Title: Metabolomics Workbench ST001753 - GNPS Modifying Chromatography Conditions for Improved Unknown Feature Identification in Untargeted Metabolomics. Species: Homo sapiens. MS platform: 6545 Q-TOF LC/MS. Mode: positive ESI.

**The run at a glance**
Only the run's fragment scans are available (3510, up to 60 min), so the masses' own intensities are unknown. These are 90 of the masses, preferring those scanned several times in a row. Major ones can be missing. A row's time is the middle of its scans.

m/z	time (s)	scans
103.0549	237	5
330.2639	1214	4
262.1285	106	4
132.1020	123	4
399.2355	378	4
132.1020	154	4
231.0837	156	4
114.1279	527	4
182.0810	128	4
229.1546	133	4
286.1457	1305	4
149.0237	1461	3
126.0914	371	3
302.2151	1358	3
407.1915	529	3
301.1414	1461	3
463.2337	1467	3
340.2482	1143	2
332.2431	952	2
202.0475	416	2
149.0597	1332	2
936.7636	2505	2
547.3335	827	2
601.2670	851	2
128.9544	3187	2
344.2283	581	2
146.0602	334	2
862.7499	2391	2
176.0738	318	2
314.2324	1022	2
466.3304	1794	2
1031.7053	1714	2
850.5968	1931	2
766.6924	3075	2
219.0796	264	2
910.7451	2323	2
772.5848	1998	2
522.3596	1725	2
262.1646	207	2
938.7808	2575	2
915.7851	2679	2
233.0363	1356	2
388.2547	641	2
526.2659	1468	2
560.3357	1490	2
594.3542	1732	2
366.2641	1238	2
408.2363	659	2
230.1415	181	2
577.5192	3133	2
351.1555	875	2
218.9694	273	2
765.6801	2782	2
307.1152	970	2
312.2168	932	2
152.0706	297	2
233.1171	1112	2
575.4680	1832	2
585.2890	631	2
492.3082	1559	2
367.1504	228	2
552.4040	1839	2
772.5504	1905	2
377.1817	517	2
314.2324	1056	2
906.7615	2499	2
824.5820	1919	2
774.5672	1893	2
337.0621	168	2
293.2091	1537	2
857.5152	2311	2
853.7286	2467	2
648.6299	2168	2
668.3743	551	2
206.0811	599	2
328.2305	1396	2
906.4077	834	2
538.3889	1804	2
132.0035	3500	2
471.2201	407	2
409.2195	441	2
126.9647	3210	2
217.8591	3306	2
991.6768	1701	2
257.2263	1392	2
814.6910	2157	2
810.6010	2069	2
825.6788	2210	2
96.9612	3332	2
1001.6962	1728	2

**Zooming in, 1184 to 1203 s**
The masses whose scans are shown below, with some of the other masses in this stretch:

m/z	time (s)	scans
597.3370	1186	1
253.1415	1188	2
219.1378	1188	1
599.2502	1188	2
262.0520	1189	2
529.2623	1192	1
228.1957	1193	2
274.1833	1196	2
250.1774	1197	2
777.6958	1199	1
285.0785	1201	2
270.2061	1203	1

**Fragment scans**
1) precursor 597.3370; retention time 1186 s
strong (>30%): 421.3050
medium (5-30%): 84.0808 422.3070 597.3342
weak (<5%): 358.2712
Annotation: Mass differences fit C6H8O6 to 421.3050. Low-mass fragments fit 84.0808 C5H10N+.

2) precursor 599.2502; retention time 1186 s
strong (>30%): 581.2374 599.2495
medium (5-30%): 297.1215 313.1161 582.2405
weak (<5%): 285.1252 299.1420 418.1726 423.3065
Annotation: Ion C33H35N4O7+, likely [M+H]+ of C33H34N4O7; structure open.
Assigned peaks:
  297.1215 C17H17N2O3+
  299.1420 C22H19O+
  313.1161 C17H17N2O4+
  581.2374 C33H33N4O6+ (H2O lost)
  599.2495 precursor

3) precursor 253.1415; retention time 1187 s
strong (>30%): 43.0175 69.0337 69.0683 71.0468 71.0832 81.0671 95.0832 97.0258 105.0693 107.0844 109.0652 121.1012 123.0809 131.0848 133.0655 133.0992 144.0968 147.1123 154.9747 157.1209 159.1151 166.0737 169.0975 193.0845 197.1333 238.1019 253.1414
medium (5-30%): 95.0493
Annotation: Tentative composition C12H22NaO4+. This scan alone may not settle the call.
Assigned peaks:
  43.0175 C2H3O+
  69.0337 C4H5O+ (C8H17NaO3 lost)
  95.0493 C6H7O+
  97.0258 C3H6NaO2+ (C9H16O2 lost)
  105.0693 C8H9+
  107.0844 C8H11+
  109.0652 C7H9O+
  121.1012 C9H13+
  123.0809 C8H11O+
  131.0848 C10H11+
  133.0655 C9H9O+
  253.1414 precursor
Candidates for C12H22O4 [M+Na]+, with the chance of each:
  Dodecanedioic acid, O=C(O)CCCCCCCCCCC(=O)O: 18%
  not listed: 82%

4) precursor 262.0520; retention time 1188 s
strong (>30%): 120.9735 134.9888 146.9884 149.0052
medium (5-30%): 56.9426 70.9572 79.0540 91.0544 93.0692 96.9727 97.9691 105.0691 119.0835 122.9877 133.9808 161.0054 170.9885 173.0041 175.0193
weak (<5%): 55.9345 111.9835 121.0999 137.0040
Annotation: Probably not a sample metabolite as such: iron adduct ion, FeC12H16NO2+.

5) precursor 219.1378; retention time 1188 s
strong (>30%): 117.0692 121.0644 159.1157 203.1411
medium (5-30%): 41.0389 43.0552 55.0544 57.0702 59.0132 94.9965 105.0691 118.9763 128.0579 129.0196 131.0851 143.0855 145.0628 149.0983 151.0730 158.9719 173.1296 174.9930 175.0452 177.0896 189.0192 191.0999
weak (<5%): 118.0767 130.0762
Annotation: Ion formula C14H19O2+; adduct and structure open.
Assigned peaks:
  41.0389 C3H5+ (C11H14O2 lost)
  43.0552 C3H7+ (C11H12O2 lost)
  55.0544 C4H7+ (C10H12O2 lost)
  57.0702 C4H9+ (C10H10O2 lost)
  59.0132 C2H3O2+ (C12H16 lost)
  105.0691 C8H9+ (C6H10O2 lost)
  117.0692 C9H9+ (C5H10O2 lost)
  121.0644 C8H9O+ (C6H10O lost)
  131.0851 C10H11+ (C4H8O2 lost)
  143.0855 C11H11+ (C3H8O2 lost)
  159.1157 C12H15+ (C2H4O2 lost)
  177.0896 C11H13O2+ (C3H6 lost)
Candidates for C14H18O2 [M+H]+, with the chance of each:
  methyl (2R)-2-[4-(2-methylprop-1-enyl)phenyl]propanoate, COC(=O)C(C)c1ccc(C=C(C)C)cc1: 17%
  not listed: 83%

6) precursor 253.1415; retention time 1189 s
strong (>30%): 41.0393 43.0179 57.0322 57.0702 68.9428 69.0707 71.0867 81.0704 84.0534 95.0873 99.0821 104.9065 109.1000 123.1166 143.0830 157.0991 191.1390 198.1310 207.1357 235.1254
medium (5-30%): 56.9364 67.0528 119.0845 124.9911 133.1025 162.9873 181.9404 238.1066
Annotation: Tentative composition C12H22NaO4+.

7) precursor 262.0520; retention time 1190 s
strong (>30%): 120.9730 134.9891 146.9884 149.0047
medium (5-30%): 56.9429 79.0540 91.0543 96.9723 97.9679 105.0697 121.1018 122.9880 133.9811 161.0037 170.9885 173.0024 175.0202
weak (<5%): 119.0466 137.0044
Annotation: Probably not a sample metabolite as such: iron adduct ion, FeC12H16NO2+.

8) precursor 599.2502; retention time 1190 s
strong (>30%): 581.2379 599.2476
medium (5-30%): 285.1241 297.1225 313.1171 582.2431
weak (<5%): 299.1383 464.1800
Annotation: Ion C33H35N4O7+, likely [M+H]+ of C33H34N4O7; structure open. Class: Tetrapyrroles and derivatives.
Assigned peaks:
  285.1241 C16H17N2O3+
  297.1225 C17H17N2O3+
  299.1383 C17H19N2O3+
  313.1171 C17H17N2O4+
  464.1800 C25H26N3O6+ (C8H9NO lost)
  581.2379 C33H33N4O6+ (H2O lost)
  599.2476 precursor

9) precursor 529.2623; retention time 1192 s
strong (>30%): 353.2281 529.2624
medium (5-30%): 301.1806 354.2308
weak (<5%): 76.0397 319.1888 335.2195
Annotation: Tentative composition C24H42NaO11+.
Assigned peaks:
  319.1888 C17H28NaO4+
  353.2281 C18H34NaO5+ (C6H8O6 lost)
  529.2624 precursor

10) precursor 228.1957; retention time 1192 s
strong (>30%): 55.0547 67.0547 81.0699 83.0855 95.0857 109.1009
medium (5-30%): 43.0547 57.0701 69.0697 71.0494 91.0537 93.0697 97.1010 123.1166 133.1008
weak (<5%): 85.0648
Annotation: Ion formula C13H26NO2+; adduct and structure open.
Assigned peaks:
  43.0547 C3H7+ (C10H19NO2 lost)
  55.0547 C4H7+ (C9H19NO2 lost)
  57.0701 C4H9+ (C9H17NO2 lost)
  67.0547 C5H7+ (C8H19NO2 lost)
  69.0697 C5H9+ (C8H17NO2 lost)
  71.0494 C4H7O+ (C9H19NO lost)
  81.0699 C6H9+ (C7H17NO2 lost)
  83.0855 C6H11+ (C7H15NO2 lost)
  85.0648 C5H9O+ (C8H17NO lost)
  91.0537 C7H7+
  93.0697 C7H9+
  95.0857 C7H11+ (C6H15NO2 lost)
  97.1010 C7H13+ (C6H13NO2 lost)
  109.1009 C8H13+ (C5H13NO2 lost)
  123.1166 C9H15+ (C4H11NO2 lost)
  133.1008 C10H13+

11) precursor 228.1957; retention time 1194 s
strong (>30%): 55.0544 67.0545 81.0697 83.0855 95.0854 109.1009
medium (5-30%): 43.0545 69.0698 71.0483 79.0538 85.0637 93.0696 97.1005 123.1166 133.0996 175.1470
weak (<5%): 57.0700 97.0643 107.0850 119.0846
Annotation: Ion formula C13H26NO2+; adduct and structure open.
Assigned peaks:
  43.0545 C3H7+ (C10H19NO2 lost)
  55.0544 C4H7+ (C9H19NO2 lost)
  57.0700 C4H9+ (C9H17NO2 lost)
  67.0545 C5H7+ (C8H19NO2 lost)
  69.0698 C5H9+ (C8H17NO2 lost)
  71.0483 C4H7O+ (C9H19NO lost)
  79.0538 C6H7+
  81.0697 C6H9+ (C7H17NO2 lost)
  83.0855 C6H11+ (C7H15NO2 lost)
  85.0637 C5H9O+ (C8H17NO lost)
  93.0696 C7H9+
  95.0854 C7H11+ (C6H15NO2 lost)
  97.0643 C6H9O+ (C7H17NO lost)
  97.1005 C7H13+ (C6H13NO2 lost)
  107.0850 C8H11+
  109.1009 C8H13+ (C5H13NO2 lost)
  119.0846 C9H11+
  123.1166 C9H15+ (C4H11NO2 lost)
  175.1470 C13H19+ (2 H2O + NH3 lost)

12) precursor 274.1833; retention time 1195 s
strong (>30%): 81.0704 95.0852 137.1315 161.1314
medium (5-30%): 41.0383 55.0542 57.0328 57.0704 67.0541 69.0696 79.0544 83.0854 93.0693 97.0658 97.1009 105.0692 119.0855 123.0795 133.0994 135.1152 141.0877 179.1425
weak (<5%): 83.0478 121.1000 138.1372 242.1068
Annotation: Tentative composition C14H28NO2S+.
Assigned peaks:
  41.0383 C3H5+
  55.0542 C4H7+
  57.0328 C3H5O+
  57.0704 C4H9+
  67.0541 C5H7+
  69.0696 C5H9+
  79.0544 C6H7+
  81.0704 C6H9+ (C8H19NO2S lost)
  83.0854 C6H11+ (C8H17NO2S lost)
  93.0693 C7H9+
  95.0852 C7H11+ (C7H17NO2S lost)
  97.1009 C7H13+ (C7H15NO2S lost)
  105.0692 C8H9+
  119.0855 C9H11+
  121.1000 C9H13+
  123.0795 C8H11O+
  137.1315 C10H17+ (C4H11NO2S lost)
  161.1314 C12H17+
  179.1425 C12H19O+

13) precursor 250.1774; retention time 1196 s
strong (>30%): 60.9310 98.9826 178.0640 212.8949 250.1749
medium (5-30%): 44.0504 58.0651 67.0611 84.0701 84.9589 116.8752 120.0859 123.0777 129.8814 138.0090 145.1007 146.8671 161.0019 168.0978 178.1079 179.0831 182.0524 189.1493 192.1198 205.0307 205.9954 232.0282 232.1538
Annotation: Low-mass fragments fit 58.0651 C3H8N+, 44.0504 C2H6N+.

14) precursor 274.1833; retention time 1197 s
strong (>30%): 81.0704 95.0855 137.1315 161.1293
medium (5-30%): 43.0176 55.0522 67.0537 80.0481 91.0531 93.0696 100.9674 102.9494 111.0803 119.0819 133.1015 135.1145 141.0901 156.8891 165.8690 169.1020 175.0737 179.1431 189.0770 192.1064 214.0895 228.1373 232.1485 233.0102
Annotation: Tentative composition C14H28NO2S+. This scan alone may not settle the call.
Assigned peaks:
  43.0176 C2H3O+
  67.0537 C5H7+
  81.0704 C6H9+ (C8H19NO2S lost)
  91.0531 C7H7+
  93.0696 C7H9+
  95.0855 C7H11+ (C7H17NO2S lost)
  111.0803 C7H11O+ (C7H17NOS lost)
  133.1015 C10H13+
  137.1315 C10H17+ (C4H11NO2S lost)
  141.0901 C8H13O2+ (C6H15NS lost)
  179.1431 C12H19O+

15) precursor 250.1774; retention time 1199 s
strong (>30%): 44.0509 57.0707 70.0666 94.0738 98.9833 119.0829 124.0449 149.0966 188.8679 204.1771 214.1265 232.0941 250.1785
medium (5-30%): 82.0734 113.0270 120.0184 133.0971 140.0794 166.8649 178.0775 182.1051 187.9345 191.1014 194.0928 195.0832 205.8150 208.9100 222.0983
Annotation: Ion formula C13H25NNaO2+; adduct and structure open. This ion alone may not settle the call. Some main peaks are unassigned, so the spectrum may be mixed.

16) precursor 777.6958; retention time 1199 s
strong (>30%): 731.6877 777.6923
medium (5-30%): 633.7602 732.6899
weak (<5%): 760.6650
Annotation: Ion formula C47H94NaO6+; adduct and structure open.
Assigned peaks:
  731.6877 C46H92NaO4+ (CH2O2 lost)
  777.6923 precursor

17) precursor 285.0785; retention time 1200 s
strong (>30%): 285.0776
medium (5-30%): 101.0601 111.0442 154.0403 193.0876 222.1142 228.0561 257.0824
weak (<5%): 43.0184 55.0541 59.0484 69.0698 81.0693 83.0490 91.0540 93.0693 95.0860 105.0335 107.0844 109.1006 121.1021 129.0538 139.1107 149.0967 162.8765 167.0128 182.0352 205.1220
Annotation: Ion C16H14ClN2O+, likely [M+H]+ of C16H13ClN2O; structure open. Class: Benzodiazepines.
Assigned peaks:
  43.0184 C2H3O+
  55.0541 C4H7+
  59.0484 C3H7O+
  69.0698 C5H9+
  81.0693 C6H9+
  83.0490 C5H7O+
  91.0540 C7H7+ (C9H7ClN2O lost)
  93.0693 C7H9+ (C9H5ClN2O lost)
  105.0335 C7H5O+ (C9H9ClN2 lost)
  107.0844 C8H11+ (C8H3ClN2O lost)
  154.0403 C11H6O+•
  182.0352 C9H9ClNO+ (C7H5N lost)
  193.0876 C14H11N+•
  222.1142 C15H14N2+•
  228.0561 C14H11ClN+ (C2H3NO lost)
  257.0824 C15H14ClN2+ (CO lost)
  285.0776 precursor

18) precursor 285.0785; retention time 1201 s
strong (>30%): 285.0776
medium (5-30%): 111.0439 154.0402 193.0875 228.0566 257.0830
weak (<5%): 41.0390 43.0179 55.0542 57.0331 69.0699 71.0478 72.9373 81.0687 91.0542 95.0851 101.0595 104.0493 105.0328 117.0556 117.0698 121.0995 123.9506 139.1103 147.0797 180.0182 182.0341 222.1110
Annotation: Ion C16H14ClN2O+, likely [M+H]+ of C16H13ClN2O; structure open. Class: Benzodiazepines.
Assigned peaks:
  41.0390 C3H5+
  43.0179 C2H3O+
  55.0542 C4H7+
  57.0331 C3H5O+
  69.0699 C5H9+
  81.0687 C6H9+
  91.0542 C7H7+ (C9H7ClN2O lost)
  104.0493 C7H6N+ (C9H8ClNO lost)
  105.0328 C7H5O+ (C9H9ClN2 lost)
  117.0698 C9H9+ (C7H5ClN2O lost)
  147.0797 C10H11O+ (C6H3ClN2 lost)
  154.0402 C11H6O+•
  193.0875 C14H11N+•
  228.0566 C14H11ClN+ (C2H3NO lost)
  257.0830 C15H14ClN2+ (CO lost)
  285.0776 precursor

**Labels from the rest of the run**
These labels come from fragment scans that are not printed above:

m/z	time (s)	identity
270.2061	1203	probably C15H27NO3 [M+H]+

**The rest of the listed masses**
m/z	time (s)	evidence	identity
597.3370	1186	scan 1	unassigned
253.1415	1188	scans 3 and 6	tentatively C12H22NaO4+
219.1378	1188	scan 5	C14H19O2+
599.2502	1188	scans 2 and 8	probably C33H34N4O7 [M+H]+
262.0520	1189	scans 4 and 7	probably an iron adduct ion
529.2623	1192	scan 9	tentatively C24H42NaO11+
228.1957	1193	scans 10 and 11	C13H26NO2+
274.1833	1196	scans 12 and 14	tentatively C14H28NO2S+
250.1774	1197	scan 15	probably C13H25NNaO2+ (the spectrum may be mixed)
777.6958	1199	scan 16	C47H94NaO6+
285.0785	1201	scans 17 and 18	probably C16H13ClN2O [M+H]+